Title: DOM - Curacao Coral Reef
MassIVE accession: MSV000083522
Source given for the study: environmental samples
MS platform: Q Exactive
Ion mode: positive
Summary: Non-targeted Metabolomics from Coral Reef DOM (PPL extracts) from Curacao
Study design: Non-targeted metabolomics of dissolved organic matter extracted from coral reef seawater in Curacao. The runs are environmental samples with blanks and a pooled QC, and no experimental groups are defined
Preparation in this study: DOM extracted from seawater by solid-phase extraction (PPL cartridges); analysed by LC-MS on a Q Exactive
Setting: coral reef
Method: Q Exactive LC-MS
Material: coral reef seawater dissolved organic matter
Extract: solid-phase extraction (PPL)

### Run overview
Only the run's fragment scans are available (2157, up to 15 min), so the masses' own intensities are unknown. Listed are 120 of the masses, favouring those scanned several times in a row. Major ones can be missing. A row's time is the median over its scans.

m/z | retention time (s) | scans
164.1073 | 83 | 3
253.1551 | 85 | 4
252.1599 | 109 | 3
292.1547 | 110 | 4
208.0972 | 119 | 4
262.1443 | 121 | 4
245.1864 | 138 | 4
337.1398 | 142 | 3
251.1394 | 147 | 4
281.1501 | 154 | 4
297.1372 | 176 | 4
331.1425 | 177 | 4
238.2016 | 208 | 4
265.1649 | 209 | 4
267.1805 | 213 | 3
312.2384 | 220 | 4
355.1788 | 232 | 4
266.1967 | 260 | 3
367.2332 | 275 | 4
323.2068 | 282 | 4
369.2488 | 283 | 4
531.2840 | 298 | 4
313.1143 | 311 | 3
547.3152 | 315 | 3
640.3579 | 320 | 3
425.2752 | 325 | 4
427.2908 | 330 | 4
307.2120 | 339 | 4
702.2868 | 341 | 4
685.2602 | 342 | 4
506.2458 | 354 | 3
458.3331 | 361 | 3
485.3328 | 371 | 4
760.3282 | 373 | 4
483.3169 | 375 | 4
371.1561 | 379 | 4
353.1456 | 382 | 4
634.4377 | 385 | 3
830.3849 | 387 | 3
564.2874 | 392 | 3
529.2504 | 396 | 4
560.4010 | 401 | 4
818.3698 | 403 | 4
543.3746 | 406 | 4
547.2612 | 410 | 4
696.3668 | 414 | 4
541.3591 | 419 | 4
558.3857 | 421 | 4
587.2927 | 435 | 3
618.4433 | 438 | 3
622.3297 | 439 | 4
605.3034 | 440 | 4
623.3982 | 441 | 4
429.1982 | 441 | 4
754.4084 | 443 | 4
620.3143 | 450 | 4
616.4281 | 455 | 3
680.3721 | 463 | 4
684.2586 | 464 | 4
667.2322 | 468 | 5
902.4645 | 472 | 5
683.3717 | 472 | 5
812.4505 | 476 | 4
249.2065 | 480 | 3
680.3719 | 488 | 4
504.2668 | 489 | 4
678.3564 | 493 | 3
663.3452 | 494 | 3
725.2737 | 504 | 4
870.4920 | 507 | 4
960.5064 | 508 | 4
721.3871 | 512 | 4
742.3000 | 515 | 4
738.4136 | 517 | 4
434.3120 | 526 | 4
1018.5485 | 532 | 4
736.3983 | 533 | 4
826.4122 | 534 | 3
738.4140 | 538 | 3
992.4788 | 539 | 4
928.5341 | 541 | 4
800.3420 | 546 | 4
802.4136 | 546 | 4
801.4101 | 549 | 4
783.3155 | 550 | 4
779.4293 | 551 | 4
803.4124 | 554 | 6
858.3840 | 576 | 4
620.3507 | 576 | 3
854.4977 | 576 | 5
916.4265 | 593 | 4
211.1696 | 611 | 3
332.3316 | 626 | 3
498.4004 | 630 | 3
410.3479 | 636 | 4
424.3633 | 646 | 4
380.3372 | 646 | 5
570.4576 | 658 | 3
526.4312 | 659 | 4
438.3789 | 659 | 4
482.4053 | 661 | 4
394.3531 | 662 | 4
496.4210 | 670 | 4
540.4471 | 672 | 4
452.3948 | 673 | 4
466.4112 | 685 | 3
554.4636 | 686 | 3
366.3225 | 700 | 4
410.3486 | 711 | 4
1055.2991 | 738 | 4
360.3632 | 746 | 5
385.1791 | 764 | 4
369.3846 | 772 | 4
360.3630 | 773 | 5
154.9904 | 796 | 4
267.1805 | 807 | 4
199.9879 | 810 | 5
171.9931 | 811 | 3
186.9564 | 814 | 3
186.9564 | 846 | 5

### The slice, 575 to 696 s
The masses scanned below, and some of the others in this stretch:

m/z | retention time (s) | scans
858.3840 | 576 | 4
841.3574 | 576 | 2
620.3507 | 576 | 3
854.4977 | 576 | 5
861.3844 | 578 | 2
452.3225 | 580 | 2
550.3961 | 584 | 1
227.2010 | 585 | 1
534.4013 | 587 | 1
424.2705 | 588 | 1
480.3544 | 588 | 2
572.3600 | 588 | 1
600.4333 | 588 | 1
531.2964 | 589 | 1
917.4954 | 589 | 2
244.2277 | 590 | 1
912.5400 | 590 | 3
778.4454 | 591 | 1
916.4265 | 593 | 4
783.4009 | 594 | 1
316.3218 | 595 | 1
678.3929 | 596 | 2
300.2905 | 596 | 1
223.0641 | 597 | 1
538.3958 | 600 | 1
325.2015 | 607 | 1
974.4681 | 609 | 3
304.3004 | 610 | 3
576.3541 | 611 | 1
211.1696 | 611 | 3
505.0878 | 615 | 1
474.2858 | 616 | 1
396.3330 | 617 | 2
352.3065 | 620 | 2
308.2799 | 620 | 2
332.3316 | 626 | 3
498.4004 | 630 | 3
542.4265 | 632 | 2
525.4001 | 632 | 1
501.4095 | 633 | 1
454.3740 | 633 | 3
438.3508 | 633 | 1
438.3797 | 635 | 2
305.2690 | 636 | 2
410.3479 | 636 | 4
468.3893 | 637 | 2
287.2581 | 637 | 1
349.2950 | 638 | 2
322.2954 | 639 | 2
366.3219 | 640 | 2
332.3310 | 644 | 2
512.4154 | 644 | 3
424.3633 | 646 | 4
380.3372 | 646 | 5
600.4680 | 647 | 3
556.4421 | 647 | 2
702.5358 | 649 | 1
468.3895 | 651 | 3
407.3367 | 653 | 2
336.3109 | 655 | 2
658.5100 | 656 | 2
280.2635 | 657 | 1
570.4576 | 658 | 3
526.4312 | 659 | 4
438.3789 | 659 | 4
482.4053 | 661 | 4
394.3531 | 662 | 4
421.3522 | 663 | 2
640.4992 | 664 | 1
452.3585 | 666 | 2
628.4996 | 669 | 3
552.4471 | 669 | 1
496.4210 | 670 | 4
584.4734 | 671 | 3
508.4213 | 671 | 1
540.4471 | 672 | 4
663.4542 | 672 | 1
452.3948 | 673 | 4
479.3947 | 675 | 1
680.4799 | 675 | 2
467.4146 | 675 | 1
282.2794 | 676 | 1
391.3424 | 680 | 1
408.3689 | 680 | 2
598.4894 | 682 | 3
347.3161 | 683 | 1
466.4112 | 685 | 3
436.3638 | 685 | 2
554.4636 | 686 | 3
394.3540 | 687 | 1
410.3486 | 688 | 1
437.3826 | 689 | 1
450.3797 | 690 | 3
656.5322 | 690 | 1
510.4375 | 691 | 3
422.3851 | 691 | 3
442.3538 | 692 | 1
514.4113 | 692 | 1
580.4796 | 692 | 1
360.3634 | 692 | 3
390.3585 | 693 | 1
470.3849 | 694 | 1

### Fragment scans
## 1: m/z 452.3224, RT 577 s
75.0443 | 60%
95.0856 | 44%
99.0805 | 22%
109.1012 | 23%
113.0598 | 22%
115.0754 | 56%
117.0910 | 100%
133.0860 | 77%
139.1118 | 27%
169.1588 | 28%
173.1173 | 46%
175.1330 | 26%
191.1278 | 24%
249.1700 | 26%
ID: Likely formula C22H42O8 ([M+NH4]+, ion C22H46NO8+). (p = 0.87).
Peaks: 75.0443 C3H7O2+; 95.0856 C7H11+; 99.0805 C6H11O+; 109.1012 C8H13+; 113.0598 C6H9O2+; 115.0754 C6H11O2+; 117.0910 C6H13O2+; 133.0860 C6H13O3+; 139.1118 C9H15O+; 169.1588 C11H21O+; 173.1173 C9H17O3+; 175.1330 C9H19O3+; 191.1278 C9H19O4+; 249.1700 C12H25O5+

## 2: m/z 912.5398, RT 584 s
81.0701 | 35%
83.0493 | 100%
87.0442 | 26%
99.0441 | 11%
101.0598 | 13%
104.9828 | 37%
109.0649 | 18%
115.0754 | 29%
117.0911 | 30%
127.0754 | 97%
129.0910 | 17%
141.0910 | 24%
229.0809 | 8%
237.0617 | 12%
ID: Fragments with one fitting formula: 141.0910 C8H13O2+, 129.0910 C7H13O2+, 127.0754 C7H11O2+, 117.0911 C6H13O2+, 115.0754 C6H11O2+, 109.0649 C7H9O+, 101.0598 C5H9O2+, 99.0441 C5H7O2+, 87.0442 C4H7O2+, 83.0493 C5H7O+, 81.0701 C6H9+. No confident formula. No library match.

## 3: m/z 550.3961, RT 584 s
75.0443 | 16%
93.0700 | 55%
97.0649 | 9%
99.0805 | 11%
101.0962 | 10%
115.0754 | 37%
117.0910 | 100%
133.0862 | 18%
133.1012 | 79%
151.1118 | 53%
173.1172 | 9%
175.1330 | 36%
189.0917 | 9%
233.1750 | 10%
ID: Likely formula C28H52O9 ([M+NH4]+, ion C28H56NO9+). (p = 0.92).
Peaks: 75.0443 C3H7O2+; 93.0700 C7H9+; 97.0649 C6H9O+; 99.0805 C6H11O+; 101.0962 C6H13O+; 115.0754 C6H11O2+; 117.0910 C6H13O2+; 133.0862 C6H13O3+; 133.1012 C10H13+; 151.1118 C10H15O+; 173.1172 C9H17O3+; 175.1330 C9H19O3+; 189.0917 C12H13O2+; 233.1750 C12H25O4+

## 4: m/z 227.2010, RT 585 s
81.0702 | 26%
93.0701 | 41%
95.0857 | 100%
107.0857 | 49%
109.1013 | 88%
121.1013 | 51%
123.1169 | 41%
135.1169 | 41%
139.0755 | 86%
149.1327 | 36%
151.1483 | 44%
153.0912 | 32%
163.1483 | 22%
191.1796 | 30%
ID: Likely formula C14H26O2 ([M+H]+, ion C14H27O2+). (p = 0.95).
Peaks: 81.0702 C6H9+; 93.0701 C7H9+; 95.0857 C7H11+; 107.0857 C8H11+; 109.1013 C8H13+; 121.1013 C9H13+; 123.1169 C9H15+; 149.1327 C11H17+; 151.1483 C11H19+; 163.1483 C12H19+; 191.1796 C14H23+

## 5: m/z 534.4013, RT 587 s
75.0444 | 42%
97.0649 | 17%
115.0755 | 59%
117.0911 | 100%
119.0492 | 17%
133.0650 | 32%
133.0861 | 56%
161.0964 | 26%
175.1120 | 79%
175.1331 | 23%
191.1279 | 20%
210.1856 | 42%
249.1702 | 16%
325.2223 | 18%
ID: The ion is C28H56NO8+. (p = 0.95).
Peaks: 75.0444 C3H7O2+; 97.0649 C6H9O+; 115.0755 C6H11O2+; 117.0911 C6H13O2+; 119.0492 C8H7O+; 133.0650 C9H9O+; 161.0964 C11H13O+; 175.1120 C12H15O+; 175.1331 C9H19O3+; 191.1279 C9H19O4+; 210.1856 C13H24NO+; 249.1702 C12H25O5+; 325.2223 C15H33O7+

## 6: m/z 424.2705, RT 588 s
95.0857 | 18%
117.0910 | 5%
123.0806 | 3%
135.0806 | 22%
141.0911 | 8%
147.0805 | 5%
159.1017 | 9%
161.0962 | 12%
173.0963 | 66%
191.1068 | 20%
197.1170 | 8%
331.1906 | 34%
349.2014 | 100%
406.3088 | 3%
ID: Likely formula C23H34O6 ([M+NH4]+, ion C23H38NO6+). (p = 0.97).
Peaks: 95.0857 C7H11+; 117.0910 C6H13O2+; 135.0806 C9H11O+; 141.0911 C8H13O2+; 147.0805 C10H11O+; 159.1017 C8H15O3+; 161.0962 C11H13O+; 173.0963 C12H13O+; 191.1068 C12H15O2+; 197.1170 C11H17O3+; 331.1906 C20H27O4+; 349.2014 C20H29O5+

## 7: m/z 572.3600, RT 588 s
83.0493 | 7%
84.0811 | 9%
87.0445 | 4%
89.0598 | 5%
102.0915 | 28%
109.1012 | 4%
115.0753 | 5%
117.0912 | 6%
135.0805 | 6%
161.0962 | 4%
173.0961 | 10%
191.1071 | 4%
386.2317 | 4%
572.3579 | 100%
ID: Best ion formula, uncertain: C33H50NO7+. (p = 0.72).
Peaks: 83.0493 C5H7O+; 84.0811 C5H10N+; 87.0445 C4H7O2+; 102.0915 C5H12NO+; 109.1012 C8H13+; 115.0753 C6H11O2+; 117.0912 C6H13O2+; 135.0805 C9H11O+; 161.0962 C11H13O+; 173.0961 C12H13O+; 191.1071 C12H15O2+; 386.2317 C23H32NO4+; 572.3579 precursor

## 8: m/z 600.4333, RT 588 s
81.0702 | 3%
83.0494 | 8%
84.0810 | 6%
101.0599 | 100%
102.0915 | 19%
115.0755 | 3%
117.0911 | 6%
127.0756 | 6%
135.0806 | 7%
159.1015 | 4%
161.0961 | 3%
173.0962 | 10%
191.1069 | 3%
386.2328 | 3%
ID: Fragments with one fitting formula: 135.0806 C9H11O+, 127.0756 C7H11O2+, 117.0911 C6H13O2+, 102.0915 C5H12NO+, 101.0599 C5H9O2+, 84.0810 C5H10N+, 83.0494 C5H7O+. Formula candidates: C29H62NO11+ 0.42. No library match.

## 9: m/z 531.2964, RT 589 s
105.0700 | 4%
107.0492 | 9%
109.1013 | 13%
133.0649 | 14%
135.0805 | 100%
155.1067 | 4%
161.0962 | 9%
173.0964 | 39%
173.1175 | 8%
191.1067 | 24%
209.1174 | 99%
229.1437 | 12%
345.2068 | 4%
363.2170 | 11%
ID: The ion is C30H43O8+. (p = 0.99). Likely class: Benzene and substituted derivatives.
Peaks: 107.0492 C7H7O+; 109.1013 C8H13+; 133.0649 C9H9O+; 135.0805 C9H11O+; 161.0962 C11H13O+; 173.0964 C12H13O+; 173.1175 C9H17O3+; 191.1067 C12H15O2+; 209.1174 C12H17O3+; 229.1437 C12H21O4+; 363.2170 C21H31O5+

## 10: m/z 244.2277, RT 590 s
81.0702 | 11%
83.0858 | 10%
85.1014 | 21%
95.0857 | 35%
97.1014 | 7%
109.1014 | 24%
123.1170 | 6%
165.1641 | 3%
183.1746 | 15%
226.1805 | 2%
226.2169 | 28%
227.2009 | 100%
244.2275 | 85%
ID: [M+H]+ of C14H29NO2; a weak lead is N-lauroylethanolamine, CCCCCCCCCCCC(=O)NCCO or something close to it. (p = 0.52). Likely class: Organonitrogen compounds.
Peaks: 81.0702 C6H9+; 83.0858 C6H11+; 85.1014 C6H13+; 95.0857 C7H11+; 97.1014 C7H13+; 109.1014 C8H13+; 123.1170 C9H15+; 183.1746 C12H23O+; 226.2169 C14H28NO+; 227.2009 C14H27O2+; 244.2275 precursor

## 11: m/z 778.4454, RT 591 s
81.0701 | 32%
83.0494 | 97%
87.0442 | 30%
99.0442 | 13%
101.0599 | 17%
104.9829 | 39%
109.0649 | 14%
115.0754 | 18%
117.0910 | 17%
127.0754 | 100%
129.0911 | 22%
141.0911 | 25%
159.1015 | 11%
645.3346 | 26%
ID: Fragments with one fitting formula: 159.1015 C8H15O3+, 141.0911 C8H13O2+, 129.0911 C7H13O2+, 127.0754 C7H11O2+, 117.0910 C6H13O2+, 115.0754 C6H11O2+, 109.0649 C7H9O+, 101.0599 C5H9O2+, 99.0442 C5H7O2+, 87.0442 C4H7O2+, 83.0494 C5H7O+, 81.0701 C6H9+. No confident formula. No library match.

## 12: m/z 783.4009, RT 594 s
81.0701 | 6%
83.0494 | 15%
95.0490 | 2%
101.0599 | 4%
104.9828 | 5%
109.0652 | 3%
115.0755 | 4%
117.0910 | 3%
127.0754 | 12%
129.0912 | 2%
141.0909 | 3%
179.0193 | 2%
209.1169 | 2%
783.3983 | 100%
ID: Fragments with one fitting formula: 141.0909 C8H13O2+, 129.0912 C7H13O2+, 127.0754 C7H11O2+, 117.0910 C6H13O2+, 115.0755 C6H11O2+, 109.0652 C7H9O+, 101.0599 C5H9O2+, 95.0490 C6H7O+, 83.0494 C5H7O+, 81.0701 C6H9+. No confident formula. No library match.

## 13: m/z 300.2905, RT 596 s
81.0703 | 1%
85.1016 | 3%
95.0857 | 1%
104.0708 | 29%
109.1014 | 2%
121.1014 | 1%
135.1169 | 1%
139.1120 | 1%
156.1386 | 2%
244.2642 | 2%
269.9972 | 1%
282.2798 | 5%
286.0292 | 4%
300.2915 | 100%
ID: Likely formula C18H37NO2 ([M+H]+, ion C18H38NO2+). (p = 0.72).
Peaks: 81.0703 C6H9+; 85.1016 C6H13+; 95.0857 C7H11+; 104.0708 C4H10NO2+; 109.1014 C8H13+; 135.1169 C10H15+; 139.1120 C9H15O+; 156.1386 C9H18NO+; 244.2642 C15H34NO+; 282.2798 C18H36NO+; 300.2915 precursor

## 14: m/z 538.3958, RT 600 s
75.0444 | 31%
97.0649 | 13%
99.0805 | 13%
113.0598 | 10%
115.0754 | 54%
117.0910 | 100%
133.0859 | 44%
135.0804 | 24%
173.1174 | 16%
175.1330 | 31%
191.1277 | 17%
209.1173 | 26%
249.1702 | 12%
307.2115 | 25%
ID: Likely formula C27H52O9 ([M+NH4]+, ion C27H56NO9+). (p = 0.91).
Peaks: 75.0444 C3H7O2+; 97.0649 C6H9O+; 99.0805 C6H11O+; 113.0598 C6H9O2+; 115.0754 C6H11O2+; 117.0910 C6H13O2+; 133.0859 C6H13O3+; 135.0804 C9H11O+; 173.1174 C9H17O3+; 175.1330 C9H19O3+; 191.1277 C9H19O4+; 209.1173 C12H17O3+; 249.1702 C12H25O5+; 307.2115 C15H31O6+

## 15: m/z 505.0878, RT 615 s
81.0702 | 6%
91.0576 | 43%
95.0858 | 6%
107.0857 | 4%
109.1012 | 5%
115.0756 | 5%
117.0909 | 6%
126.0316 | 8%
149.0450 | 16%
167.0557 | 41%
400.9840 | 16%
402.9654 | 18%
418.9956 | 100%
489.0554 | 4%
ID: Fragments with one fitting formula: 117.0909 C6H13O2+, 115.0756 C6H11O2+, 95.0858 C7H11+, 81.0702 C6H9+. No confident formula. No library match.

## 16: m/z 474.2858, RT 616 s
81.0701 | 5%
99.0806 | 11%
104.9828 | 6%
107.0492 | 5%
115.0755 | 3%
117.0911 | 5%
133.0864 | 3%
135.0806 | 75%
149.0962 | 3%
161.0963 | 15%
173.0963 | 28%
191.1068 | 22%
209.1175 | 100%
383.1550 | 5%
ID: Likely formula C27H36O6 ([M+NH4]+, ion C27H40NO6+). (p = 0.83). Likely class: Benzene and substituted derivatives.
Peaks: 81.0701 C6H9+; 99.0806 C6H11O+; 104.9828 C2HO5+; 107.0492 C7H7O+; 117.0911 C6H13O2+; 135.0806 C9H11O+; 161.0963 C11H13O+; 173.0963 C12H13O+; 191.1068 C12H15O2+; 209.1175 C12H17O3+

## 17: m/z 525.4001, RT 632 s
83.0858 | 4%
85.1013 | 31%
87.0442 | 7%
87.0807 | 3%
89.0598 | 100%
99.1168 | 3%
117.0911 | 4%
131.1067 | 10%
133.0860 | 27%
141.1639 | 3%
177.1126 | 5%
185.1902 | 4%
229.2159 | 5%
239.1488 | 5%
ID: [M+H]+ of C27H56O9; a weak lead is CCCCCCCCCCCOCCOCCOCCOCCOCCOCCOCCOCCO or something close to it. (p = 0.53). Likely class: Organooxygen compounds.
Peaks: 85.1013 C6H13+; 87.0442 C4H7O2+; 89.0598 C4H9O2+; 131.1067 C7H15O2+; 133.0860 C6H13O3+; 177.1126 C8H17O4+; 229.2159 C14H29O2+; 239.1488 C10H23O6+

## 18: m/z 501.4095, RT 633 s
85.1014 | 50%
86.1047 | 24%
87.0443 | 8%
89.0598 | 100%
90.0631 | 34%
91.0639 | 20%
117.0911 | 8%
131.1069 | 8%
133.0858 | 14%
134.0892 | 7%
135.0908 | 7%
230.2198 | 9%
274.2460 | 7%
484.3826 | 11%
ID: Precursor loses NH3 to 484.3826. Fragments with one fitting formula: 133.0858 C6H13O3+, 131.1069 C7H15O2+, 117.0911 C6H13O2+, 89.0598 C4H9O2+, 87.0443 C4H7O2+, 85.1014 C6H13+. Possible markers: 89.0598 (polyethylene glycol unit). No confident formula. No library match.

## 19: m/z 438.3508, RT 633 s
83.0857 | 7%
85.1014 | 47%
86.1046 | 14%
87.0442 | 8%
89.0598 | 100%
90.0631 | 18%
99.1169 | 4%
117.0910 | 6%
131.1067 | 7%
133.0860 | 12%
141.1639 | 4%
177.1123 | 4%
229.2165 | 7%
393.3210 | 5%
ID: Best ion formula, uncertain: C23H49O7+. What was isolated is the M+1 isotope of that ion. (p = 0.51)

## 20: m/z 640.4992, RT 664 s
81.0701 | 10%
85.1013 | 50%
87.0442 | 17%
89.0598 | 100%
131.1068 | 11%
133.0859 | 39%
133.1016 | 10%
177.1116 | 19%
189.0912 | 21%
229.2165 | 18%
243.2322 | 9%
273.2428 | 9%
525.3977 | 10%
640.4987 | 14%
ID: Best ion formula, uncertain: C33H70NO10+. This ion alone may not settle the call. (p = 0.67).
Peaks: 81.0701 C6H9+; 85.1013 C6H13+; 87.0442 C4H7O2+; 89.0598 C4H9O2+; 131.1068 C7H15O2+; 133.0859 C6H13O3+; 133.1016 C10H13+; 177.1116 C8H17O4+; 189.0912 C12H13O2+; 229.2165 C14H29O2+; 243.2322 C15H31O2+; 273.2428 C16H33O3+; 640.4987 precursor

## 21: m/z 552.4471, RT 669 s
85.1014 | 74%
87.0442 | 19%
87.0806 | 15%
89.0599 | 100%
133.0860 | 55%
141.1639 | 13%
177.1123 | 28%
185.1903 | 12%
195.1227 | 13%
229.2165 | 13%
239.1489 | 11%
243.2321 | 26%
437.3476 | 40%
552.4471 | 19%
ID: Best ion formula, uncertain: C29H62NO8+. (p = 0.67).
Peaks: 85.1014 C6H13+; 87.0442 C4H7O2+; 87.0806 C5H11O+; 141.1639 C10H21+; 185.1903 C12H25O+; 195.1227 C8H19O5+; 229.2165 C14H29O2+; 239.1489 C10H23O6+; 243.2321 C15H31O2+; 437.3476 C23H49O7+; 552.4471 precursor

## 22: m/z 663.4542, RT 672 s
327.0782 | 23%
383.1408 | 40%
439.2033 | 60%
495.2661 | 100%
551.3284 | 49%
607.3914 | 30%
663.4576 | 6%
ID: [M+H]+ of Tris(2,4-di-tert-butylphenyl)phosphate (C42H63O4P); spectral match. CC(C)(C)c1ccc(OP(=O)(Oc2ccc(C(C)(C)C)cc2C(C)(C)C)Oc2ccc(C(C)(C)C)cc2C(C)(C)C)c(C(C)(C)C)c1. Belongs to Organic acids and derivatives / Organic phosphoric acids and derivatives.
Peaks: 383.1408 C22H24O4P+; 439.2033 C26H32O4P+; 495.2661 C30H40O4P+; 551.3284 C34H48O4P+; 607.3914 C38H56O4P+; 663.4576 precursor

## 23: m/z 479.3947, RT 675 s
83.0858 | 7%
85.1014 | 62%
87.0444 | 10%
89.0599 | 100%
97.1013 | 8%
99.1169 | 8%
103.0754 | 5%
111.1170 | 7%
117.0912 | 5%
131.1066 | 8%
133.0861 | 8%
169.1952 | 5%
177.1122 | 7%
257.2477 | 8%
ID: [M+H]+ of C26H54O7; a weak lead is 3,6,9,12,15,18-Hexaoxadotriacontan-1-ol, CCCCCCCCCCCCCCOCCOCCOCCOCCOCCOCCO or something close to it. (p = 0.53). Likely class: Organooxygen compounds.
Peaks: 83.0858 C6H11+; 85.1014 C6H13+; 87.0444 C4H7O2+; 97.1013 C7H13+; 99.1169 C7H15+; 103.0754 C5H11O2+; 111.1170 C8H15+; 117.0912 C6H13O2+; 131.1066 C7H15O2+; 169.1952 C12H25+; 257.2477 C16H33O2+

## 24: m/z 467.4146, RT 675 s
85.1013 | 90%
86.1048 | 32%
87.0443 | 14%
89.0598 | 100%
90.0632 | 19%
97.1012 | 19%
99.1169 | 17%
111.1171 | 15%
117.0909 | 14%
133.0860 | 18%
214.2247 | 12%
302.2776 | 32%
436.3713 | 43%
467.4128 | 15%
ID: Likely formula C25H52O6 ([M+NH4]+, ion C25H56NO6+). (p = 0.89) Likely class: Organooxygen compounds. What was isolated is the M+1 isotope of that ion.

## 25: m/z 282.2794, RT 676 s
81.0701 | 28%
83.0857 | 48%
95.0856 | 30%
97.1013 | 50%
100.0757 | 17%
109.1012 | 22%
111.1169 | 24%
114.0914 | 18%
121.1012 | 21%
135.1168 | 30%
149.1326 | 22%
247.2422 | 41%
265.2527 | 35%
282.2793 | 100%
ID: The ion is C18H36NO+. Possibly formed in the source. (p = 1.00).
Peaks: 81.0701 C6H9+; 83.0857 C6H11+; 95.0856 C7H11+; 97.1013 C7H13+; 100.0757 C5H10NO+; 109.1012 C8H13+; 111.1169 C8H15+; 114.0914 C6H12NO+; 121.1012 C9H13+; 135.1168 C10H15+; 149.1326 C11H17+; 247.2422 C18H31+; 265.2527 C18H33O+; 282.2793 precursor

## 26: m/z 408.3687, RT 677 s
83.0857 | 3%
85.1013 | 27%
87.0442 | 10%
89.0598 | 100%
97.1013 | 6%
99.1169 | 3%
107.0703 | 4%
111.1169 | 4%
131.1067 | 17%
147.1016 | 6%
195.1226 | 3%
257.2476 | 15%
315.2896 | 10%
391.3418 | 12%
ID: Likely formula C22H46O5 ([M+NH4]+, ion C22H50NO5+). (p = 0.99). Likely class: Organooxygen compounds.
Peaks: 85.1013 C6H13+; 87.0442 C4H7O2+; 97.1013 C7H13+; 131.1067 C7H15O2+; 147.1016 C7H15O3+; 315.2896 C19H39O3+; 391.3418 C22H47O5+
Structure candidates for C22H46O5 [M+NH4]+, most likely first: 0.05 CCCCCCCCCCCCOCCOCCOCC(C)OCC(C)O (in silico); 0.05 2-[2-[2-(2-tetradecoxyethoxy)ethoxy]ethoxy]ethanol, CCCCCCCCCCCCCCOCCOCCOCCOCCO; 0.90 none of these

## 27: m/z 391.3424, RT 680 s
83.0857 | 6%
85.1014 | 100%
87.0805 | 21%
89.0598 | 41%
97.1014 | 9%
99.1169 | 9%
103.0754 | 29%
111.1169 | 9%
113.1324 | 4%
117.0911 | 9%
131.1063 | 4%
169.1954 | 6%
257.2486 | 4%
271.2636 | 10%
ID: Appears at about the same time as scan 26, and together they fit one molecule, C22H46O5, as [M+NH4]+ there and [M+H]+ here. The ion is then C22H47O5+.
Peaks: 83.0857 C6H11+; 85.1014 C6H13+; 87.0805 C5H11O+; 97.1014 C7H13+; 99.1169 C7H15+; 103.0754 C5H11O2+; 111.1169 C8H15+; 117.0911 C6H13O2+; 131.1063 C7H15O2+; 169.1954 C12H25+; 271.2636 C17H35O2+

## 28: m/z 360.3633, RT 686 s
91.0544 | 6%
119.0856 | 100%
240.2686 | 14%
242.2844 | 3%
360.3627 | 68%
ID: The ion is C25H46N+. (p = 1.00).
Peaks: 91.0544 C7H7+; 119.0856 C9H11+; 240.2686 C16H34N+; 360.3627 precursor

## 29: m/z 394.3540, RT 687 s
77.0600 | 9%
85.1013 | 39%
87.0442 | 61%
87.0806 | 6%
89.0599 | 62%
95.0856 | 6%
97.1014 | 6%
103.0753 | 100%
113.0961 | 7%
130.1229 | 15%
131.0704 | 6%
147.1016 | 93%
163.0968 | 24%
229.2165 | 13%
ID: Fragments with one fitting formula: 163.0968 C7H15O4+, 147.1016 C7H15O3+, 131.0704 C6H11O3+, 130.1229 C7H16NO+, 113.0961 C7H13O+, 103.0753 C5H11O2+, 97.1014 C7H13+, 95.0856 C7H11+, 89.0599 C4H9O2+, 87.0806 C5H11O+, 87.0442 C4H7O2+, 85.1013 C6H13+, 77.0600 C3H9O2+. Possible markers: 89.0599 (polyethylene glycol unit). No confident formula. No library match.

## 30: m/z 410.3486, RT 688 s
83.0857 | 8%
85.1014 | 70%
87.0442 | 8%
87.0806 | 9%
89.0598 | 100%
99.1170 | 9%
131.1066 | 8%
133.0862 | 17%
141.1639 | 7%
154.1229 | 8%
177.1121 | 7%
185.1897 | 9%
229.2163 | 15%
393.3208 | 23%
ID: [M+NH4]+ of C21H44O6; a weak lead is 2-[2-[2-[2-(2-undecoxyethoxy)ethoxy]ethoxy]ethoxy]ethanol, CCCCCCCCCCCOCCOCCOCCOCCOCCO or something close to it. (p = 0.51). Likely class: Organooxygen compounds.
Peaks: 83.0857 C6H11+; 85.1014 C6H13+; 87.0442 C4H7O2+; 87.0806 C5H11O+; 99.1170 C7H15+; 131.1066 C7H15O2+; 141.1639 C10H21+; 154.1229 C9H16NO+; 185.1897 C12H25O+; 393.3208 C21H45O6+

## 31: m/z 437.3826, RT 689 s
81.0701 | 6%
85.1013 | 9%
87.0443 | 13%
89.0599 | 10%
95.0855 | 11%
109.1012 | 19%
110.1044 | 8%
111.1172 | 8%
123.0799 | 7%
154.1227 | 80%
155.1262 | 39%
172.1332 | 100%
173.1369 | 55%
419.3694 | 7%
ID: Likely formula C27H49NO3 ([M+H]+, ion C27H50NO3+). What was isolated is the M+1 isotope of that ion. (p = 0.77)

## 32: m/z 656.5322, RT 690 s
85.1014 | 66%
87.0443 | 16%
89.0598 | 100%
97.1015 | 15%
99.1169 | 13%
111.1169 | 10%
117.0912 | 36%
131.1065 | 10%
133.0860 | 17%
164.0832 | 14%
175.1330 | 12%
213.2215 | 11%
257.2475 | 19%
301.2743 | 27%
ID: [M+NH4]+ of C34H70O10; a weak lead is CCCCCCCCCCCCCCCCOCCOCCOCCOCCOCCOCCOCCOCCOCCO or something close to it. (p = 0.52). Likely class: Organooxygen compounds.
Peaks: 85.1014 C6H13+; 87.0443 C4H7O2+; 97.1015 C7H13+; 99.1169 C7H15+; 111.1169 C8H15+; 117.0912 C6H13O2+; 131.1065 C7H15O2+; 164.0832 C10H12O2+•; 175.1330 C9H19O3+; 213.2215 C14H29O+; 257.2475 C16H33O2+; 301.2743 C18H37O3+

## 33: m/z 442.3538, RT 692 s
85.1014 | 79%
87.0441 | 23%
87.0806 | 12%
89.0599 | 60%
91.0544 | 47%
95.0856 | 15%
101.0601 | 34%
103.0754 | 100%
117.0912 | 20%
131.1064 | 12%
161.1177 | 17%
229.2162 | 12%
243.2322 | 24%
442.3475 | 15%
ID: Best ion formula, uncertain: C25H48NO5+. (p = 0.72).
Peaks: 85.1014 C6H13+; 87.0441 C4H7O2+; 87.0806 C5H11O+; 91.0544 C7H7+; 95.0856 C7H11+; 101.0601 C5H9O2+; 103.0754 C5H11O2+; 117.0912 C6H13O2+; 131.1064 C7H15O2+; 161.1177 C8H17O3+; 229.2162 C14H29O2+; 243.2322 C15H31O2+

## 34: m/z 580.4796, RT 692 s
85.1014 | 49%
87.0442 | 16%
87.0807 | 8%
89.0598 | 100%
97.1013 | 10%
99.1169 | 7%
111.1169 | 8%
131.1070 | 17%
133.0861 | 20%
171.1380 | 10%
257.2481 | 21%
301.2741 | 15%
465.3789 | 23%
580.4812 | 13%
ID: Likely formula C31H62O8 ([M+NH4]+, ion C31H66NO8+). (p = 0.87).
Peaks: 85.1014 C6H13+; 87.0442 C4H7O2+; 87.0807 C5H11O+; 97.1013 C7H13+; 99.1169 C7H15+; 111.1169 C8H15+; 131.1070 C7H15O2+; 171.1380 C10H19O2+; 257.2481 C16H33O2+; 301.2741 C18H37O3+; 465.3789 C25H53O7+; 580.4812 precursor
Structure candidates for C31H62O8 [M+NH4]+, most likely first: 0.16 C=CCOCCOCCOCCOCCOCCOCCOCCOCCCCCCCCCCCCCC (in silico); 0.84 none of these

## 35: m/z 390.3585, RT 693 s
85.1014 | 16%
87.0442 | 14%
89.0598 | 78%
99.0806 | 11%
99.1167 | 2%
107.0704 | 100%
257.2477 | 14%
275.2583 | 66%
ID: Best ion formula, uncertain: C22H48NO4+. (p = 0.86).
Peaks: 85.1014 C6H13+; 87.0442 C4H7O2+; 99.0806 C6H11O+; 107.0704 C4H11O3+; 257.2477 C16H33O2+; 275.2583 C16H35O3+

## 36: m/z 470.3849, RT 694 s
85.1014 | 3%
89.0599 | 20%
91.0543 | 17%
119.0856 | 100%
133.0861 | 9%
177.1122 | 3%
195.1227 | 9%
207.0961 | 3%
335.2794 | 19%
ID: Best ion formula, uncertain: C27H52NO5+. (p = 0.72).
Peaks: 91.0543 C7H7+; 119.0856 C9H11+; 195.1227 C8H19O5+; 335.2794 C18H39O5+

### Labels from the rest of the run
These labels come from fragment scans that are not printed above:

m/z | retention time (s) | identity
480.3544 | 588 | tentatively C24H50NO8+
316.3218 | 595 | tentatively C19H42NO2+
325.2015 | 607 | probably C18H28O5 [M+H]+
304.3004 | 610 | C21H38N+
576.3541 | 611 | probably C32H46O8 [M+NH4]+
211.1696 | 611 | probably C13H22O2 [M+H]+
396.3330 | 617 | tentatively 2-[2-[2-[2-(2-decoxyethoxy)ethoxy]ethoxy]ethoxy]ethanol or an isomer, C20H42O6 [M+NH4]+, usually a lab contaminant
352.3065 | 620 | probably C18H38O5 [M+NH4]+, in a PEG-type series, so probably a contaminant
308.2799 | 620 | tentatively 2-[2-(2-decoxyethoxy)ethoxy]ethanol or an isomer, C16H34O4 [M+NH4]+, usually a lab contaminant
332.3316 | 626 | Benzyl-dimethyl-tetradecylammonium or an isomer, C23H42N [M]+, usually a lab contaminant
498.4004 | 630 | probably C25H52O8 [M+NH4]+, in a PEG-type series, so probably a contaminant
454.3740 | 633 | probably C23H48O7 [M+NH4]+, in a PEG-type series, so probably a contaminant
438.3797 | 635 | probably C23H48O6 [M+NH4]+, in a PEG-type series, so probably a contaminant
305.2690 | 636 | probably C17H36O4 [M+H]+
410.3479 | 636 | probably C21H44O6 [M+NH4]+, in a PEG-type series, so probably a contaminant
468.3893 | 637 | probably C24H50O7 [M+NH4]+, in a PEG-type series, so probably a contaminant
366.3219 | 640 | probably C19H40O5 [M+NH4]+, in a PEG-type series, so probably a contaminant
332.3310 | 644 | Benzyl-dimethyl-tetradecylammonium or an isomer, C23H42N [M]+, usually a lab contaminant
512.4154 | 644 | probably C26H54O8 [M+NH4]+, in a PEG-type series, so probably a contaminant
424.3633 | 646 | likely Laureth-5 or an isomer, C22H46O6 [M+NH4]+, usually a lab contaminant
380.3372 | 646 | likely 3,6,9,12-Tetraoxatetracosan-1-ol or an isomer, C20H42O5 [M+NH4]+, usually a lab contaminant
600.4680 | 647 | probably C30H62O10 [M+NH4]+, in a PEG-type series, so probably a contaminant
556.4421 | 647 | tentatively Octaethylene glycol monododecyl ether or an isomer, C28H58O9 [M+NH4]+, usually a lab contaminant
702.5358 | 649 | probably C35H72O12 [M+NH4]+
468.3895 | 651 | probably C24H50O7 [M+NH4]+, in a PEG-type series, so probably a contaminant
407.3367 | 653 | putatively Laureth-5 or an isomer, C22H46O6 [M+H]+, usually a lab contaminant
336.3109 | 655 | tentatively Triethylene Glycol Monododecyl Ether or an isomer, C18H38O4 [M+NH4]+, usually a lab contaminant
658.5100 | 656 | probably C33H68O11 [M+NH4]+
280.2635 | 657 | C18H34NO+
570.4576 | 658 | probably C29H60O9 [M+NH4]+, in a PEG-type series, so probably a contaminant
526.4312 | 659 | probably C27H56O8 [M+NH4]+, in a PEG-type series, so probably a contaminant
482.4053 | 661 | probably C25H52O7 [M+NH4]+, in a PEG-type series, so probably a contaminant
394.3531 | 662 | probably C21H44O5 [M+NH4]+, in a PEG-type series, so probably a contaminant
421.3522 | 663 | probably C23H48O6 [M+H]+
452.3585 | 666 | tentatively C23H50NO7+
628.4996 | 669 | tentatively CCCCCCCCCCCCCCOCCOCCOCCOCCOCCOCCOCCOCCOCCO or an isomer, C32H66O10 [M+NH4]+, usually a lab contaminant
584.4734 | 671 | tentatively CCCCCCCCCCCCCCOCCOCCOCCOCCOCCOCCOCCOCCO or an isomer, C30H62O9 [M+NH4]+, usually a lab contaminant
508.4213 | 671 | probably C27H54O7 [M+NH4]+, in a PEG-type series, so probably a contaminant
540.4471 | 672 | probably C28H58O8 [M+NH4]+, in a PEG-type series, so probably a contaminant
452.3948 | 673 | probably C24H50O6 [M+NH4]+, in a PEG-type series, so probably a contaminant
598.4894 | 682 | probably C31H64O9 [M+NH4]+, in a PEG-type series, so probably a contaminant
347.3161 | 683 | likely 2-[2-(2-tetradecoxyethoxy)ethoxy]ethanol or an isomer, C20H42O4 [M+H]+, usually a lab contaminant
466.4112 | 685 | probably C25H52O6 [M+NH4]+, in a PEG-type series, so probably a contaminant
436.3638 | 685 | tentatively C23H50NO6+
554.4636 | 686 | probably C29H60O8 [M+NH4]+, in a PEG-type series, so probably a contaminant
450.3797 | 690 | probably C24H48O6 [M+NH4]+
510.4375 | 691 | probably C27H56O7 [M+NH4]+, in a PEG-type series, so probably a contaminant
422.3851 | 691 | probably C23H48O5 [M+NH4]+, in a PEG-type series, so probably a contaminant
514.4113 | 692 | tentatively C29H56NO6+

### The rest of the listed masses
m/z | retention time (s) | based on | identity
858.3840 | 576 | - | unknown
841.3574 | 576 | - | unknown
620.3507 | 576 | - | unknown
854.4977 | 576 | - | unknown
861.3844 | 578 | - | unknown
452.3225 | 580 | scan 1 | probably C22H42O8 [M+NH4]+
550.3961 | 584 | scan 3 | probably C28H52O9 [M+NH4]+
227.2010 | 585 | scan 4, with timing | probably [M+H-NH3]+ of the molecule that gives 244.2277 (tentatively N-lauroylethanolamine or an isomer)
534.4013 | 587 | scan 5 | C28H56NO8+
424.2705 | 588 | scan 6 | probably C23H34O6 [M+NH4]+
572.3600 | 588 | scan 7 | tentatively C33H50NO7+
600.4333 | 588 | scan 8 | unknown
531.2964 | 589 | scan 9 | C30H43O8+
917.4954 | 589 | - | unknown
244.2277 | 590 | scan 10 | tentatively N-lauroylethanolamine or an isomer, C14H29NO2 [M+H]+
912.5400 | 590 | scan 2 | unknown
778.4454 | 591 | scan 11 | unknown
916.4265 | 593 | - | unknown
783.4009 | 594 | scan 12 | unknown
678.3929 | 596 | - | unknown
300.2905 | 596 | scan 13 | probably C18H37NO2 [M+H]+
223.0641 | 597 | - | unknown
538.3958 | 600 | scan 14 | probably C27H52O9 [M+NH4]+
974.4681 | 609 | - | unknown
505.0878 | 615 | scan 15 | unknown
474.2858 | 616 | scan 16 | probably C27H36O6 [M+NH4]+
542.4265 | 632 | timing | probably [M+NH4]+ of the molecule that gives 525.4001 (tentatively CCCCCCCCCCCOCCOCCOCCOCCOCCOCCOCCOCCO or an isomer), usually a lab contaminant
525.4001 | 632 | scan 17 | tentatively CCCCCCCCCCCOCCOCCOCCOCCOCCOCCOCCOCCO or an isomer, C27H56O9 [M+H]+, usually a lab contaminant
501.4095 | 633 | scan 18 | unknown
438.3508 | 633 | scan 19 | perhaps an isotope peak of C23H49O7+
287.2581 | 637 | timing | probably [M+H-H2O]+ of the molecule that gives 305.2690 (C17H36O4)
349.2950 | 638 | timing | probably [M+H]+ of the molecule that gives 366.3219 (C19H40O5), in a PEG-type series, so probably a contaminant
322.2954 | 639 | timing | probably [M+NH4]+ of the molecule that gives 305.2690 (C17H36O4)
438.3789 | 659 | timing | probably [M+NH4]+ of the molecule that gives 421.3522 (C23H48O6)
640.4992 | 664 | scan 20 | tentatively C33H70NO10+
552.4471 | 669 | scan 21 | tentatively C29H62NO8+, in a PEG-type series, so probably a contaminant
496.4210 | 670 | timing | probably [M+NH4]+ of the molecule that gives 479.3947 (tentatively 3,6,9,12,15,18-Hexaoxadotriacontan-1-ol or an isomer), usually a lab contaminant
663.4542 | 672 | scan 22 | putatively Tris(2,4-di-tert-butylphenyl)phosphate, C42H63O4P [M+H]+, usually a lab contaminant
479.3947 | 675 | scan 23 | tentatively 3,6,9,12,15,18-Hexaoxadotriacontan-1-ol or an isomer, C26H54O7 [M+H]+, usually a lab contaminant
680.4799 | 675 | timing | probably [M+NH4]+ of the molecule that gives 663.4542 (putatively Tris(2,4-di-tert-butylphenyl)phosphate), usually a lab contaminant
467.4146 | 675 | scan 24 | perhaps an isotope peak of C25H56NO6+
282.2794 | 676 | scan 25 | C18H36NO+
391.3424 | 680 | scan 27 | probably C22H46O5 [M+H]+
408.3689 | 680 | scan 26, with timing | probably [M+NH4]+ of the molecule that gives 391.3424 (C22H46O5)
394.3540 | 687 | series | probably an ethoxylated polymer, one of a series 44.026 Da apart in neutral mass
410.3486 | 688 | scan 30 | tentatively 2-[2-[2-[2-(2-undecoxyethoxy)ethoxy]ethoxy]ethoxy]ethanol or an isomer, C21H44O6 [M+NH4]+, usually a lab contaminant
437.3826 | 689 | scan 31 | perhaps an isotope peak of C27H50NO3+
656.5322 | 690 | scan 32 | tentatively CCCCCCCCCCCCCCCCOCCOCCOCCOCCOCCOCCOCCOCCOCCO or an isomer, C34H70O10 [M+NH4]+, usually a lab contaminant
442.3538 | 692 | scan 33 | tentatively C25H48NO5+
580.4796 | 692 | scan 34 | probably C31H62O8 [M+NH4]+
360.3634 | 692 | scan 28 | C25H46N+
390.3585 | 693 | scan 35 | tentatively C22H48NO4+, in a PEG-type series, so probably a contaminant
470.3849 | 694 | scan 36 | tentatively C27H52NO5+

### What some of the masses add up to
- At 590 s, 2 masses probably come from one molecule, tentatively N-lauroylethanolamine or an isomer (C14H29NO2): 244.2277 [M+H]+ and 227.2010 [M+H-NH3]+.
- At 632 s, 2 masses probably come from one molecule, tentatively CCCCCCCCCCCOCCOCCOCCOCCOCCOCCOCCOCCO or an isomer (C27H56O9), usually a lab contaminant: 525.4001 [M+H]+ and 542.4265 [M+NH4]+.
- At 636 s, 3 masses probably come from one molecule, C17H36O4: 305.2690 [M+H]+, 322.2954 [M+NH4]+ and 287.2581 [M+H-H2O]+.
- At 640 s, 2 masses probably come from one molecule, C19H40O5, in a PEG-type series, so probably a contaminant: 366.3219 [M+NH4]+ and 349.2950 [M+H]+.
- At 663 s, 2 masses probably come from one molecule, C23H48O6: 421.3522 [M+H]+ and 438.3789 [M+NH4]+.
- At 672 s, 2 masses probably come from one molecule, putatively Tris(2,4-di-tert-butylphenyl)phosphate (C42H63O4P), usually a lab contaminant: 663.4542 [M+H]+ and 680.4799 [M+NH4]+.
- At 675 s, 2 masses probably come from one molecule, tentatively 3,6,9,12,15,18-Hexaoxadotriacontan-1-ol or an isomer (C26H54O7), usually a lab contaminant: 479.3947 [M+H]+ and 496.4210 [M+NH4]+.
- At 680 s, 2 masses probably come from one molecule, C22H46O5: 391.3424 [M+H]+ and 408.3689 [M+NH4]+.